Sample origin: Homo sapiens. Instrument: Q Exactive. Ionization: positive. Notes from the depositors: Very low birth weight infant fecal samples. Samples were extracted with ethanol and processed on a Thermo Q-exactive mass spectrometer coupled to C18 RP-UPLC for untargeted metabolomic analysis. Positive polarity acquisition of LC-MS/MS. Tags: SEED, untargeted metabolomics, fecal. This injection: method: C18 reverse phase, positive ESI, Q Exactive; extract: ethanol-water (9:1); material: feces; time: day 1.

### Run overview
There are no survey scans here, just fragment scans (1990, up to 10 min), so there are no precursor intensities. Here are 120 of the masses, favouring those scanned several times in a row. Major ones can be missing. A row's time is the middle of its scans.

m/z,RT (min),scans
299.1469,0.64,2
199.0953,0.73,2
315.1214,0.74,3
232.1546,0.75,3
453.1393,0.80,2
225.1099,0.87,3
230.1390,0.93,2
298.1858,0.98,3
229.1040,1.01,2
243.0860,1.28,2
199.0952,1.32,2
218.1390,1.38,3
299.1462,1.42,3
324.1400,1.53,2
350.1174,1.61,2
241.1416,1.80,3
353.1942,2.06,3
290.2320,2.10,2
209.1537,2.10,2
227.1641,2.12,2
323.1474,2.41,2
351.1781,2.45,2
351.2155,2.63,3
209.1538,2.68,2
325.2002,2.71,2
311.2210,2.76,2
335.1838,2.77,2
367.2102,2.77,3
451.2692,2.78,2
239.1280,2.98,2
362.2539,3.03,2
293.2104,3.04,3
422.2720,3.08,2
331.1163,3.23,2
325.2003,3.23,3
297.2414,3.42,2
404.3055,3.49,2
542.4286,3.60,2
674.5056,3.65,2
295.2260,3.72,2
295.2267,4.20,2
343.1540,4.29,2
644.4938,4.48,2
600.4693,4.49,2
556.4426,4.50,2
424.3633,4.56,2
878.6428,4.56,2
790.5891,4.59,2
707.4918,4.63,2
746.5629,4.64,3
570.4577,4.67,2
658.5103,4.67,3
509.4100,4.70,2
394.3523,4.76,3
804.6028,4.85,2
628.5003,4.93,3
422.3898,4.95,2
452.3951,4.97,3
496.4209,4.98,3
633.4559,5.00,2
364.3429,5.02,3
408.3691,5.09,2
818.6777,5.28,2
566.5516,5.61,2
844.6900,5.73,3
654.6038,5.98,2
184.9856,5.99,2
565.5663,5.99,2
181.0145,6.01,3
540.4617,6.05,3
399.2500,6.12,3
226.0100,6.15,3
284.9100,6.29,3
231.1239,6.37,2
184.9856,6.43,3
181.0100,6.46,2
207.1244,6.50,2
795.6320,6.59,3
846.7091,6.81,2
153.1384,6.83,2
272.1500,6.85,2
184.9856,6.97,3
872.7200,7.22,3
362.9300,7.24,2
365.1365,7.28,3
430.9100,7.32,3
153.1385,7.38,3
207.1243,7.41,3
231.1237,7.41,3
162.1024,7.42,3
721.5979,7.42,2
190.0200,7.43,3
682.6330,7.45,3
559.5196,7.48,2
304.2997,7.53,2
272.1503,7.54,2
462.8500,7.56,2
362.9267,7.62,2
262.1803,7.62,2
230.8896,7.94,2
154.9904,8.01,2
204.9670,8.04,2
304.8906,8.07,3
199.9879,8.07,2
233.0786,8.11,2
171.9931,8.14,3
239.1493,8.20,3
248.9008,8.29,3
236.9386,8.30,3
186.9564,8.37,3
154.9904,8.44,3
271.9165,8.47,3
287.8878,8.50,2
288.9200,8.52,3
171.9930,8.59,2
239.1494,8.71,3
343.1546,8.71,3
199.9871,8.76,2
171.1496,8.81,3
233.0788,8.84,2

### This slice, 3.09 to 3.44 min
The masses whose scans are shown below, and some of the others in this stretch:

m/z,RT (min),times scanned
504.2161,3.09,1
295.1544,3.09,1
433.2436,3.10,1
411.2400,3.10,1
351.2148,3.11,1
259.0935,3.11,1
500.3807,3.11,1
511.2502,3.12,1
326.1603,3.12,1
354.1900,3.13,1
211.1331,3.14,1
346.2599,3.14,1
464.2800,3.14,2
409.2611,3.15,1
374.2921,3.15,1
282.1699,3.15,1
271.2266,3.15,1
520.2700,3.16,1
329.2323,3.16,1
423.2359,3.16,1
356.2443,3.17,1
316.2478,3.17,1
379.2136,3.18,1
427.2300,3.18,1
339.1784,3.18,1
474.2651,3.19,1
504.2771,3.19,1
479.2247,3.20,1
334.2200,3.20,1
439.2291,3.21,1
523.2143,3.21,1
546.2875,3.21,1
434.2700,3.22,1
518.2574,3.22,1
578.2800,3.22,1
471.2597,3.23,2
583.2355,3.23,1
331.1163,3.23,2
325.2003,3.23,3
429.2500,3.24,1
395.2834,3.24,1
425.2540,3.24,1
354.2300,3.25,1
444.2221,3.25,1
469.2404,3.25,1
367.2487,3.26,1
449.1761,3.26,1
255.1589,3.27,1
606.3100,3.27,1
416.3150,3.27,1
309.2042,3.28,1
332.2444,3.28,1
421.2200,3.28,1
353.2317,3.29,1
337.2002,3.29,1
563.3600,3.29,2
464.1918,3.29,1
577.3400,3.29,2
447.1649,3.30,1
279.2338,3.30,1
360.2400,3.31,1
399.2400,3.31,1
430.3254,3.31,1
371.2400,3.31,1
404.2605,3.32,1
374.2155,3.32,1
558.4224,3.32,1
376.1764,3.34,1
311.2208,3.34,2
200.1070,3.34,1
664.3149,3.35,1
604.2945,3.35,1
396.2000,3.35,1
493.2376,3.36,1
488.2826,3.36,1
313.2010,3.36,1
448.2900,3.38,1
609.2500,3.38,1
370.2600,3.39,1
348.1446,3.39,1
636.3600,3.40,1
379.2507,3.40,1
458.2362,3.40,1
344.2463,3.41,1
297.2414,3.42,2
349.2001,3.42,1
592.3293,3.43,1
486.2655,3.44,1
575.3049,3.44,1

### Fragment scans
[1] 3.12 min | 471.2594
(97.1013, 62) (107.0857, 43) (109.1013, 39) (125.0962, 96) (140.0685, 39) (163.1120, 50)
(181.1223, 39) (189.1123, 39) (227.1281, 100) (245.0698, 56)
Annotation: Ion formula probably C24H39O9+.
Peaks:
m/z 97.1013 C7H13+
m/z 107.0857 C8H11+
m/z 109.1013 C8H13+
m/z 125.0962 C8H13O+
m/z 163.1120 C11H15O+
m/z 181.1223 C11H17O2+
m/z 189.1123 C9H17O4+
m/z 227.1281 C12H19O4+

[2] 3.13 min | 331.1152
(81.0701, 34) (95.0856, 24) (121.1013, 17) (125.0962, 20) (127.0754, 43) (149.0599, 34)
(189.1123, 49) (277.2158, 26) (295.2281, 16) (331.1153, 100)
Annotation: Ion C16H20NaO6+, likely [M+Na]+ of C16H20O6; structure open. Another ion of the same compound would help confirm this.
Peaks:
m/z 81.0701 C6H9+
m/z 95.0856 C7H11+
m/z 121.1013 C9H13+
m/z 125.0962 C8H13O+
m/z 127.0754 C7H11O2+
m/z 149.0599 C9H9O2+
m/z 189.1123 C9H17O4+
m/z 331.1153 C16H20NaO6+ (precursor)

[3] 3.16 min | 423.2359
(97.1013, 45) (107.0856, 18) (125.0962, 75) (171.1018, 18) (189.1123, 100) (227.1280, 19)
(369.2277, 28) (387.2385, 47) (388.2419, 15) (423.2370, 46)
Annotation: Ion formula probably C21H36NaO7+. This scan alone may not settle the call.
Peaks:
m/z 97.1013 C7H13+
m/z 107.0856 C8H11+
m/z 125.0962 C8H13O+
m/z 171.1018 C9H15O3+
m/z 189.1123 C9H17O4+
m/z 227.1280 C12H19O4+
m/z 369.2277 C20H33O6+ (loss of CH3NaO)
m/z 387.2385 C20H35O7+ (loss of CHNa)
m/z 423.2370 C21H36NaO7+ (precursor)

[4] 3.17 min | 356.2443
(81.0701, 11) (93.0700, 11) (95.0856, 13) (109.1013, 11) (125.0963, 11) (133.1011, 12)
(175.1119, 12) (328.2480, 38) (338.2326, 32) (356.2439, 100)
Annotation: Composition C19H34NO5+; not identified further.
Peaks:
m/z 81.0701 C6H9+
m/z 93.0700 C7H9+
m/z 95.0856 C7H11+
m/z 109.1013 C8H13+
m/z 125.0963 C8H13O+
m/z 133.1011 C10H13+
m/z 175.1119 C12H15O+
m/z 328.2480 C18H34NO4+ (loss of CO)
m/z 338.2326 C19H32NO4+ (loss of H2O)
m/z 356.2439 C19H34NO5+ (precursor)

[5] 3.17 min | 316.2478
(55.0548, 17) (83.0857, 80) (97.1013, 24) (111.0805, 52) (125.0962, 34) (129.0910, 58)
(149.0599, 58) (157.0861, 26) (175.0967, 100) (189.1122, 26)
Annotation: Composition C17H34NO4+; not identified further. This scan alone may not settle the call.
Peaks:
m/z 55.0548 C4H7+
m/z 83.0857 C6H11+
m/z 97.1013 C7H13+
m/z 111.0805 C7H11O+
m/z 125.0962 C8H13O+
m/z 129.0910 C7H13O2+
m/z 149.0599 C9H9O2+
m/z 157.0861 C8H13O3+
m/z 175.0967 C8H15O4+
m/z 189.1122 C9H17O4+

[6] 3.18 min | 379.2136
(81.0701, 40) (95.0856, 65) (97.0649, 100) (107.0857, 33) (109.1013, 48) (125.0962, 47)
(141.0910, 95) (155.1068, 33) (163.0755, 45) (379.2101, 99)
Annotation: Ion C21H31O6+, likely [M+H]+ of C21H30O6; structure open.
Peaks:
m/z 81.0701 C6H9+
m/z 95.0856 C7H11+
m/z 97.0649 C6H9O+
m/z 107.0857 C8H11+
m/z 109.1013 C8H13+
m/z 125.0962 C8H13O+
m/z 141.0910 C8H13O2+
m/z 155.1068 C9H15O2+
m/z 163.0755 C10H11O2+
m/z 379.2101 C21H31O6+ (precursor)

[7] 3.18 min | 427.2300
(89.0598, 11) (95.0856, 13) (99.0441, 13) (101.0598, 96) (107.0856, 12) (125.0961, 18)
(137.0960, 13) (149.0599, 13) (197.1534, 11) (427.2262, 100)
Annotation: Fragments with one fitting formula: 107.0856 C8H11+, 95.0856 C7H11+, 89.0598 C4H9O2+. Ranked ion formulas (unconfirmed): C26H35O3S+, score 0.20. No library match.

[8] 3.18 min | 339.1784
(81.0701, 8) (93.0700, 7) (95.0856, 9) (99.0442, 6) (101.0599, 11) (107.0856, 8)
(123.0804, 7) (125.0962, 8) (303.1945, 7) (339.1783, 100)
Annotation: Ion C16H28NaO6+, likely [M+Na]+ of C16H28O6; structure open. Another ion of the same compound would help confirm this.
Peaks:
m/z 81.0701 C6H9+
m/z 93.0700 C7H9+
m/z 95.0856 C7H11+
m/z 99.0442 C5H7O2+
m/z 101.0599 C5H9O2+
m/z 107.0856 C8H11+
m/z 123.0804 C8H11O+
m/z 125.0962 C8H13O+
m/z 339.1783 C16H28NaO6+ (precursor)

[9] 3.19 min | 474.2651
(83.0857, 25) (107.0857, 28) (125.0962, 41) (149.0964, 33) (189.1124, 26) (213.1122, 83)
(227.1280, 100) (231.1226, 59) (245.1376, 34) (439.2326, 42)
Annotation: Fragments with one fitting formula: 107.0857 C8H11+, 83.0857 C6H11+. Formula: undetermined. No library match.

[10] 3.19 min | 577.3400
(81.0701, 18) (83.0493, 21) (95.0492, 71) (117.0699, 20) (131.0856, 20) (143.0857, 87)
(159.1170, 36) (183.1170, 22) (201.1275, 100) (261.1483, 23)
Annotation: Ion formula probably C32H49O9+. This scan alone may not settle the call.
Peaks:
m/z 81.0701 C6H9+
m/z 83.0493 C5H7O+
m/z 95.0492 C6H7O+
m/z 117.0699 C9H9+
m/z 131.0856 C10H11+
m/z 143.0857 C11H11+
m/z 159.1170 C12H15+
m/z 183.1170 C14H15+
m/z 201.1275 C14H17O+
m/z 261.1483 C16H21O3+

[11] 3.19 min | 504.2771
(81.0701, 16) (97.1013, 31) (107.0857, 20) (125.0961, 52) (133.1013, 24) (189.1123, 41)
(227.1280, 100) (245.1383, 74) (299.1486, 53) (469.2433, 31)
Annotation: Ion formula probably C24H42NO10+. This scan alone may not settle the call.
Peaks:
m/z 81.0701 C6H9+
m/z 97.1013 C7H13+
m/z 107.0857 C8H11+
m/z 125.0961 C8H13O+
m/z 133.1013 C10H13+
m/z 189.1123 C9H17O4+
m/z 227.1280 C12H19O4+
m/z 245.1383 C12H21O5+
m/z 299.1486 C15H23O6+
m/z 469.2433 C24H37O9+ (loss of H2O + NH3)

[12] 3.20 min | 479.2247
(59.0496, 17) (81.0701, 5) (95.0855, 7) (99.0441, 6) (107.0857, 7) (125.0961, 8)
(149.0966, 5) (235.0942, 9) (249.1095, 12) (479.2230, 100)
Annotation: Ion formula probably C23H36NaO9+. Another ion of the same compound would help confirm this.
Peaks:
m/z 59.0496 C3H7O+
m/z 81.0701 C6H9+
m/z 95.0855 C7H11+
m/z 99.0441 C5H7O2+
m/z 107.0857 C8H11+
m/z 125.0961 C8H13O+
m/z 149.0966 C10H13O+
m/z 235.0942 C11H16NaO4+
m/z 249.1095 C12H18NaO4+
m/z 479.2230 C23H36NaO9+ (precursor)

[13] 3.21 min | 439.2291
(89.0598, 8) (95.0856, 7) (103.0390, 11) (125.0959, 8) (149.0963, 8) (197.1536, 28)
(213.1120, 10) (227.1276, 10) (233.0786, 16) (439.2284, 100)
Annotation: Ion formula probably C21H36NaO8+. This scan alone may not settle the call.
Peaks:
m/z 89.0598 C4H9O2+
m/z 95.0856 C7H11+
m/z 103.0390 C4H7O3+
m/z 125.0959 C8H13O+
m/z 149.0963 C10H13O+
m/z 197.1536 C12H21O2+
m/z 213.1120 C11H17O4+
m/z 227.1276 C12H19O4+
m/z 233.0786 C11H14NaO4+
m/z 439.2284 C21H36NaO8+ (precursor)

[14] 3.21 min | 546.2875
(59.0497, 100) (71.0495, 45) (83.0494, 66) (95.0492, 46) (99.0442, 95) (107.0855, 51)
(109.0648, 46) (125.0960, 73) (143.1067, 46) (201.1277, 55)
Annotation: Ion formula probably C26H44NO11+. The call may need more than this one scan.
Peaks:
m/z 59.0497 C3H7O+
m/z 71.0495 C4H7O+
m/z 83.0494 C5H7O+
m/z 95.0492 C6H7O+
m/z 99.0442 C5H7O2+
m/z 107.0855 C8H11+
m/z 109.0648 C7H9O+
m/z 125.0960 C8H13O+
m/z 143.1067 C8H15O2+
m/z 201.1277 C14H17O+

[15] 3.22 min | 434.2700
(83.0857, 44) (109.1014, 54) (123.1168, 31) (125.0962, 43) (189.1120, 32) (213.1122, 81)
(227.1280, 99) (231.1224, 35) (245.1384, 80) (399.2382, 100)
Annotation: Fragments with one fitting formula: 123.1168 C9H15+, 109.1014 C8H13+, 83.0857 C6H11+. Formula: undetermined. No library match.

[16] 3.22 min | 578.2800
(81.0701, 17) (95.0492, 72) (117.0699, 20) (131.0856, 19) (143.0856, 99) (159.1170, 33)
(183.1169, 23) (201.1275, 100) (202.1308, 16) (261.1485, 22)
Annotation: Ion C26H44NO13+, likely [M+NH4]+ of C26H40O13; structure open.
Peaks:
m/z 81.0701 C6H9+
m/z 95.0492 C6H7O+
m/z 117.0699 C9H9+
m/z 131.0856 C10H11+
m/z 143.0856 C11H11+
m/z 159.1170 C12H15+
m/z 183.1169 C14H15+
m/z 201.1275 C14H17O+
m/z 261.1485 C16H21O3+

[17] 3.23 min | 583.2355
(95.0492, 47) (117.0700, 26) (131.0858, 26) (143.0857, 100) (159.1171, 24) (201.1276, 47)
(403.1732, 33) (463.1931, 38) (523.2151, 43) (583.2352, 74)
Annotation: Elutes with scan 16, and together they fit one molecule, C26H40O13, as [M+NH4]+ there and [M+Na]+ here. The ion is then C26H40NaO13+.
Peaks:
m/z 95.0492 C6H7O+
m/z 117.0700 C9H9+
m/z 131.0858 C10H11+
m/z 143.0857 C11H11+
m/z 159.1171 C12H15+
m/z 201.1276 C14H17O+
m/z 403.1732 C20H28NaO7+
m/z 463.1931 C22H32NaO9+
m/z 523.2151 C24H36NaO11+ (loss of C2H4O2)
m/z 583.2352 C26H40NaO13+ (precursor)

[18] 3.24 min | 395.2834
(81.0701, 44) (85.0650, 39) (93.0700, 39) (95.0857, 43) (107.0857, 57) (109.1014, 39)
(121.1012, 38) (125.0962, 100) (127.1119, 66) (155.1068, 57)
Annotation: Fragments with one fitting formula: 121.1012 C9H13+, 109.1014 C8H13+, 107.0857 C8H11+, 95.0857 C7H11+, 93.0700 C7H9+, 81.0701 C6H9+. Ranked ion formulas (unconfirmed): C20H43O5S+, score 0.35. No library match.

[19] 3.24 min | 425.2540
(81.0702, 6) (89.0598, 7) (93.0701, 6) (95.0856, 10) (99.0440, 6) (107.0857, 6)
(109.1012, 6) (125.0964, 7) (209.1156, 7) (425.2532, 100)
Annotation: Ion formula probably C21H38NaO7+. This scan alone may not settle the call.
Peaks:
m/z 81.0702 C6H9+
m/z 89.0598 C4H9O2+
m/z 93.0701 C7H9+
m/z 95.0856 C7H11+
m/z 99.0440 C5H7O2+
m/z 107.0857 C8H11+
m/z 109.1012 C8H13+
m/z 125.0964 C8H13O+
m/z 209.1156 C10H18NaO3+
m/z 425.2532 C21H38NaO7+ (precursor)

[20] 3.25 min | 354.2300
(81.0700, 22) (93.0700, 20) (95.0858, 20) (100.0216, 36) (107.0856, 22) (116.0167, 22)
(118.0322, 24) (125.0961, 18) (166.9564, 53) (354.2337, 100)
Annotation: Ion formula probably C19H32NO5+. The call may need more than this one scan.
Peaks:
m/z 81.0700 C6H9+
m/z 93.0700 C7H9+
m/z 95.0858 C7H11+
m/z 107.0856 C8H11+
m/z 125.0961 C8H13O+

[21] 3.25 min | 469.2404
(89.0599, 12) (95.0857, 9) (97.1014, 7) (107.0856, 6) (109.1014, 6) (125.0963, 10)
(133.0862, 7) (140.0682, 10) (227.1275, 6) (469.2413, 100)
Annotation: Ion formula probably C22H38NaO9+.
Peaks:
m/z 89.0599 C4H9O2+
m/z 95.0857 C7H11+
m/z 97.1014 C7H13+
m/z 107.0856 C8H11+
m/z 109.1014 C8H13+
m/z 125.0963 C8H13O+
m/z 133.0862 C6H13O3+
m/z 227.1275 C12H19O4+
m/z 469.2413 C22H38NaO9+ (precursor)

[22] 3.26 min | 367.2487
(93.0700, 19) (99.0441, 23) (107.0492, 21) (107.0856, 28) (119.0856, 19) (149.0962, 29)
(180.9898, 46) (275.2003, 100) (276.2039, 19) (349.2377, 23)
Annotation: Tentatively the lipid MG 18:4;O (C21H34O5, [M+H]+).
Peaks:
m/z 93.0700 C7H9+
m/z 99.0441 C5H7O2+
m/z 107.0492 C7H7O+
m/z 107.0856 C8H11+
m/z 119.0856 C9H11+
m/z 149.0962 C10H13O+
m/z 275.2003 C18H27O2+ (loss of C3H8O3)
m/z 349.2377 C21H33O4+ (loss of H2O)

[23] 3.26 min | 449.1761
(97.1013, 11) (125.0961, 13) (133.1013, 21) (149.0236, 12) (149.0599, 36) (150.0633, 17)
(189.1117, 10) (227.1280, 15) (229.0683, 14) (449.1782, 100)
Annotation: Ion formula probably C21H30NaO9+.
Peaks:
m/z 97.1013 C7H13+
m/z 125.0961 C8H13O+
m/z 133.1013 C10H13+
m/z 149.0236 C8H5O3+
m/z 149.0599 C9H9O2+
m/z 189.1117 C9H17O4+
m/z 227.1280 C12H19O4+
m/z 229.0683 C8H14NaO6+
m/z 449.1782 C21H30NaO9+ (precursor)

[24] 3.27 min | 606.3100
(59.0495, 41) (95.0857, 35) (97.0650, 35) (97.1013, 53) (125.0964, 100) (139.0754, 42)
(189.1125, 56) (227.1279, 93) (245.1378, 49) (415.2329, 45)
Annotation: Fragments with one fitting formula: 97.1013 C7H13+, 95.0857 C7H11+, 59.0495 C3H7O+. Ranked ion formulas (unconfirmed): C28H48NO13+, score 0.18. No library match.

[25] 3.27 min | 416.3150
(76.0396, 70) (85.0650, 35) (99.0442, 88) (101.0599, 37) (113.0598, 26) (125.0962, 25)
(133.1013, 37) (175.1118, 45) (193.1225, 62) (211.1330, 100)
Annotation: [M+H-H2O]+ of C26H43NO4; probably Glycolithocholic acid, CC(CCC(=O)NCC(=O)O)C1CCC2C3CCC4CC(O)CCC4(C)C3CCC12C or a near isomer. Class: Steroids and steroid derivatives.
Peaks:
m/z 76.0396 C2H6NO2+
m/z 85.0650 C5H9O+
m/z 99.0442 C5H7O2+
m/z 101.0599 C5H9O2+
m/z 113.0598 C6H9O2+
m/z 125.0962 C8H13O+
m/z 133.1013 C10H13+
m/z 175.1118 C12H15O+
m/z 193.1225 C12H17O2+
m/z 211.1330 C12H19O3+

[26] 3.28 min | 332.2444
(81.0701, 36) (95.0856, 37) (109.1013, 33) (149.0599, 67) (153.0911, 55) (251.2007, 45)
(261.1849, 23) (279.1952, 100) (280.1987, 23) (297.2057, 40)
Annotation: Tentatively 5-oxoheptadecanedioic acid, O=C(O)CCCCCCCCCCCC(=O)CCCC(=O)O or a related isomer (C17H30O5, [M+NH4]+). Class: Fatty Acyls.
Peaks:
m/z 81.0701 C6H9+
m/z 95.0856 C7H11+
m/z 109.1013 C8H13+
m/z 149.0599 C9H9O2+
m/z 153.0911 C9H13O2+
m/z 251.2007 C16H27O2+
m/z 261.1849 C17H25O2+
m/z 279.1952 C17H27O3+ (loss of 2 H2O + NH3)
m/z 297.2057 C17H29O4+ (loss of H2O + NH3)

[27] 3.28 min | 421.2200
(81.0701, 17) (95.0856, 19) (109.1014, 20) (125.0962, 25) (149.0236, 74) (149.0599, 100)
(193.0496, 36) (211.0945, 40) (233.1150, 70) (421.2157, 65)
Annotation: Fragments with one fitting formula: 109.1014 C8H13+, 95.0856 C7H11+, 81.0701 C6H9+. Formula: undetermined. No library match.

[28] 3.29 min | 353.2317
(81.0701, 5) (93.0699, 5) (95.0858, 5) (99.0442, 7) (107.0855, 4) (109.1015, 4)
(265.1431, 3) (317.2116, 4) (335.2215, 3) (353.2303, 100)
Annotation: Composition C20H33O5+; not identified further. This scan alone may not settle the call.
Peaks:
m/z 81.0701 C6H9+
m/z 93.0699 C7H9+
m/z 95.0858 C7H11+
m/z 99.0442 C5H7O2+
m/z 107.0855 C8H11+
m/z 109.1015 C8H13+
m/z 265.1431 C15H21O4+ (loss of C5H12O)
m/z 317.2116 C20H29O3+ (loss of 2 H2O)
m/z 335.2215 C20H31O4+ (loss of H2O)
m/z 353.2303 C20H33O5+ (precursor)

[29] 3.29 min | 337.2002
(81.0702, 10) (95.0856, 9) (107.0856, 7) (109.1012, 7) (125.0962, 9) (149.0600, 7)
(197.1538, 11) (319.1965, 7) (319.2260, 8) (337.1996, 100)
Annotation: Elutes with scan 26, and together they fit one molecule, C17H30O5, as [M+NH4]+ there and [M+Na]+ here. Without that clue: Composition C19H29O5+; not identified further. This scan alone may not settle the call.
Peaks:
m/z 81.0702 C6H9+
m/z 95.0856 C7H11+
m/z 107.0856 C8H11+
m/z 109.1012 C8H13+
m/z 125.0962 C8H13O+
m/z 149.0600 C9H9O2+
m/z 197.1538 C12H21O2+
m/z 337.1996 C19H29O5+ (precursor)

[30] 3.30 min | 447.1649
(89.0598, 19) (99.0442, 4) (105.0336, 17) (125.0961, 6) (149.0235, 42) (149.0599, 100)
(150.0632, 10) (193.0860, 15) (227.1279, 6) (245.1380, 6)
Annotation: Ion formula probably C23H27O9+.
Peaks:
m/z 89.0598 C4H9O2+
m/z 99.0442 C5H7O2+
m/z 105.0336 C7H5O+
m/z 125.0961 C8H13O+
m/z 149.0235 C8H5O3+
m/z 149.0599 C9H9O2+
m/z 193.0860 C11H13O3+
m/z 227.1279 C12H19O4+
m/z 245.1380 C12H21O5+

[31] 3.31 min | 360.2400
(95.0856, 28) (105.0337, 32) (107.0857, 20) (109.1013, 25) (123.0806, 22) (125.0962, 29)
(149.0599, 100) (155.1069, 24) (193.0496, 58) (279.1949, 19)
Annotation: Ion C18H34NO6+, likely [M+NH4]+ of C18H30O6; structure open.
Peaks:
m/z 95.0856 C7H11+
m/z 105.0337 C7H5O+
m/z 107.0857 C8H11+
m/z 109.1013 C8H13+
m/z 123.0806 C8H11O+
m/z 125.0962 C8H13O+
m/z 149.0599 C9H9O2+
m/z 155.1069 C9H15O2+
m/z 193.0496 C10H9O4+
m/z 279.1949 C17H27O3+

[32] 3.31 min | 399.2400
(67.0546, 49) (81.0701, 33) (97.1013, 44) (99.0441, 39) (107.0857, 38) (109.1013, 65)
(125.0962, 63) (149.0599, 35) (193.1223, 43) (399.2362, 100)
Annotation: Ion C21H35O7+, likely [M+H]+ of C21H34O7; structure open.
Peaks:
m/z 67.0546 C5H7+
m/z 81.0701 C6H9+
m/z 97.1013 C7H13+
m/z 99.0441 C5H7O2+
m/z 107.0857 C8H11+
m/z 109.1013 C8H13+
m/z 125.0962 C8H13O+
m/z 149.0599 C9H9O2+
m/z 193.1223 C12H17O2+
m/z 399.2362 C21H35O7+ (precursor)

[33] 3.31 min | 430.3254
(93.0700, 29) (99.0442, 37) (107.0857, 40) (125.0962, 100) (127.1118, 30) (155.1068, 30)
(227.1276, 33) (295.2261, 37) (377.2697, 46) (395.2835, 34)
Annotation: Fragments with one fitting formula: 107.0857 C8H11+, 93.0700 C7H9+. Formula: undetermined. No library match.

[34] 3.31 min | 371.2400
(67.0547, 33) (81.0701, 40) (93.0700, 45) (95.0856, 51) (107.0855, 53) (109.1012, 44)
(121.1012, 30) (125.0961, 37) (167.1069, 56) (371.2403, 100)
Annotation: Ion C18H36NaO6+, likely [M+Na]+ of C18H36O6; structure open. Another ion of the same compound would help confirm this.
Peaks:
m/z 67.0547 C5H7+
m/z 81.0701 C6H9+
m/z 93.0700 C7H9+
m/z 95.0856 C7H11+
m/z 107.0855 C8H11+
m/z 109.1012 C8H13+
m/z 121.1012 C9H13+
m/z 125.0961 C8H13O+
m/z 167.1069 C10H15O2+
m/z 371.2403 C18H36NaO6+ (precursor)

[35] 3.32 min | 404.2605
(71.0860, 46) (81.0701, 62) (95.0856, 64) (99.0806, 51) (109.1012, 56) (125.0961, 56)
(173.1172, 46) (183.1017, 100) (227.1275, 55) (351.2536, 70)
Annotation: Fragments with one fitting formula: 109.1012 C8H13+, 95.0856 C7H11+, 81.0701 C6H9+, 71.0860 C5H11+. Formula: undetermined. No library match.

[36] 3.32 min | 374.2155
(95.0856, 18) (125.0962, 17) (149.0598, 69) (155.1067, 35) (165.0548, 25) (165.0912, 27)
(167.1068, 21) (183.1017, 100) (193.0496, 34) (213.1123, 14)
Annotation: Ion formula probably C18H32NO7+. This scan alone may not settle the call.
Peaks:
m/z 95.0856 C7H11+
m/z 125.0962 C8H13O+
m/z 149.0598 C9H9O2+
m/z 155.1067 C9H15O2+
m/z 165.0548 C9H9O3+
m/z 165.0912 C10H13O2+
m/z 167.1068 C10H15O2+
m/z 183.1017 C10H15O3+
m/z 193.0496 C10H9O4+
m/z 213.1123 C11H17O4+

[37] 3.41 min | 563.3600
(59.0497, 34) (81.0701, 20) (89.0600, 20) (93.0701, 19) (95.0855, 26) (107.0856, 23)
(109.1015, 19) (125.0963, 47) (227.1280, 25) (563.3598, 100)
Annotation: Fragments with one fitting formula: 109.1015 C8H13+, 107.0856 C8H11+, 95.0855 C7H11+, 93.0701 C7H9+, 89.0600 C4H9O2+, 81.0701 C6H9+, 59.0497 C3H7O+. Formula: undetermined. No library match.

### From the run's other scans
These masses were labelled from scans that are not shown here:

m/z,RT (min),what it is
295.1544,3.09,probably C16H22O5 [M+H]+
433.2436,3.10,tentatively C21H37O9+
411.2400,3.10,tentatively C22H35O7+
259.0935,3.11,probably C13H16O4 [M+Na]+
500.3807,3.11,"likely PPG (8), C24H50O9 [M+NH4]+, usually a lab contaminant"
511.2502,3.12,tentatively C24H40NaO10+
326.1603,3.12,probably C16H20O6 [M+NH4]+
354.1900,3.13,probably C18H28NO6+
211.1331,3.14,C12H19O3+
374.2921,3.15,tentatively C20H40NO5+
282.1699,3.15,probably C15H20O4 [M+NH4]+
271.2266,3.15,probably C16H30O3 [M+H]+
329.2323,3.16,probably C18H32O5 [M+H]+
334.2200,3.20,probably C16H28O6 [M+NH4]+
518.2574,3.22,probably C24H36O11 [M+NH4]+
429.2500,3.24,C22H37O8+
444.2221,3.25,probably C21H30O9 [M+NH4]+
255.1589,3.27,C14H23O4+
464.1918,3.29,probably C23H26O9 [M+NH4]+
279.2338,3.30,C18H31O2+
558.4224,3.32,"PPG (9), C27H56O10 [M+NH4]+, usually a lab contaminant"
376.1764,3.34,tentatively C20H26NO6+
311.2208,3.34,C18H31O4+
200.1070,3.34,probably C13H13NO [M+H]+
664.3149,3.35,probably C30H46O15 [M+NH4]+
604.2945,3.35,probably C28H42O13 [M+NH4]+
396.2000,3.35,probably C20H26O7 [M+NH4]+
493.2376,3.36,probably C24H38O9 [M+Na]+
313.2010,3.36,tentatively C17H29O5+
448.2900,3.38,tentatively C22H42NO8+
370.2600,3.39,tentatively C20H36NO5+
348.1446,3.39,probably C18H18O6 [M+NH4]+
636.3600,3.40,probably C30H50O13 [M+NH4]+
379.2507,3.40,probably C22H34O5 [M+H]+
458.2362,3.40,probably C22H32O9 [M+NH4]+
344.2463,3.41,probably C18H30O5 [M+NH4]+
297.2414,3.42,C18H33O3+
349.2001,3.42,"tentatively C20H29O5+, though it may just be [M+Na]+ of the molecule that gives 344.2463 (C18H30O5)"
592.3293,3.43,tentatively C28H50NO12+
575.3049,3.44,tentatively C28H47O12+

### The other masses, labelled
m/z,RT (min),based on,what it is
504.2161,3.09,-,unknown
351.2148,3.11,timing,probably [M+Na]+ of the molecule that gives 329.2323 (C18H32O5)
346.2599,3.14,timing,probably [M+NH4]+ of the molecule that gives 329.2323 (C18H32O5)
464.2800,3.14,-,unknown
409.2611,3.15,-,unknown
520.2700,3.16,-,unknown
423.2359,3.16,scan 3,tentatively C21H36NaO7+
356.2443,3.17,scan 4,C19H34NO5+
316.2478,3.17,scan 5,probably C17H34NO4+
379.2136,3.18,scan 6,probably C21H30O6 [M+H]+
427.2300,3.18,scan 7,unknown
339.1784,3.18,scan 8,probably C16H28O6 [M+Na]+
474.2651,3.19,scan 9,unknown
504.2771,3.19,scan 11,tentatively C24H42NO10+
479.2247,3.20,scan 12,tentatively C23H36NaO9+
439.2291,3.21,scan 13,tentatively C21H36NaO8+
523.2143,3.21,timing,probably [M+Na]+ of the molecule that gives 518.2574 (C24H36O11)
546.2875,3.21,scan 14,tentatively C26H44NO11+
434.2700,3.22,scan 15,unknown
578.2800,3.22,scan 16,probably C26H40O13 [M+NH4]+
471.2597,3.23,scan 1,tentatively C24H39O9+
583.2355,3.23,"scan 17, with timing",probably [M+Na]+ of the molecule that gives 578.2800 (C26H40O13)
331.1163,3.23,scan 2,probably C16H20O6 [M+Na]+
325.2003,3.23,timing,probably [M+H-H2O]+ of the molecule that gives 360.2400 (C18H30O6)
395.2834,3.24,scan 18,unknown
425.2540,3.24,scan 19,tentatively C21H38NaO7+
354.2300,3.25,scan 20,tentatively C19H32NO5+
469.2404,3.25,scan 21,tentatively C22H38NaO9+
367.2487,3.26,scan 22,"tentatively MG 18:4;O, C21H34O5 [M+H]+"
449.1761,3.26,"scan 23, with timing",probably [M+Na]+ of the molecule that gives 444.2221 (C21H30O9)
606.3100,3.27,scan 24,unknown
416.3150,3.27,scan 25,"likely Glycolithocholic acid or an isomer, C26H43NO4 [M+H-H2O]+"
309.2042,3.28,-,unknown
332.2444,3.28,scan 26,"tentatively 5-oxoheptadecanedioic acid or an isomer, C17H30O5 [M+NH4]+"
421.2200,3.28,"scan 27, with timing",probably [M+Na]+ of the molecule that gives 399.2400 (C21H34O7)
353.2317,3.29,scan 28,probably C20H33O5+
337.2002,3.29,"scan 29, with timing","probably C19H29O5+, though it may just be [M+Na]+ of the molecule that gives 332.2444 (tentatively 5-oxoheptadecanedioic acid or an isomer)"
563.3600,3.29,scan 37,unknown
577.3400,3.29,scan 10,tentatively C32H49O9+
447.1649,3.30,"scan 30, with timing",probably [M+H]+ of the molecule that gives 464.1918 (C23H26O9)
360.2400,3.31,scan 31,probably C18H30O6 [M+NH4]+
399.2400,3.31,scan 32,probably C21H34O7 [M+H]+
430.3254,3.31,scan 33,unknown
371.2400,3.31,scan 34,probably C18H36O6 [M+Na]+
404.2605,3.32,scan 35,unknown
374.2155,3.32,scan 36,tentatively C18H32NO7+
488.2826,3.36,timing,probably [M+NH4]+ of the molecule that gives 493.2376 (C24H38O9)
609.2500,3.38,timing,probably [M+Na]+ of the molecule that gives 604.2945 (C28H42O13)
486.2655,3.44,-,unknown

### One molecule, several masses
- At 3.16 min, 3 masses probably come from one molecule, C18H32O5: 329.2323 [M+H]+, 351.2148 [M+Na]+ and 346.2599 [M+NH4]+.
- At 3.22 min, 2 masses probably come from one molecule, C24H36O11: 518.2574 [M+NH4]+ and 523.2143 [M+Na]+.
- At 3.22 min, 2 masses probably come from one molecule, C26H40O13: 578.2800 [M+NH4]+ and 583.2355 [M+Na]+.
- At 3.25 min, 2 masses probably come from one molecule, C21H30O9: 444.2221 [M+NH4]+ and 449.1761 [M+Na]+.
- At 3.29 min, 2 masses probably come from one molecule, C23H26O9: 464.1918 [M+NH4]+ and 447.1649 [M+H]+.
- At 3.31 min, 2 masses probably come from one molecule, C18H30O6: 360.2400 [M+NH4]+ and 325.2003 [M+H-H2O]+.
- At 3.31 min, 2 masses probably come from one molecule, C21H34O7: 399.2400 [M+H]+ and 421.2200 [M+Na]+.
- At 3.35 min, 2 masses probably come from one molecule, C28H42O13: 604.2945 [M+NH4]+ and 609.2500 [M+Na]+.
- At 3.36 min, 2 masses probably come from one molecule, C24H38O9: 493.2376 [M+Na]+ and 488.2826 [M+NH4]+.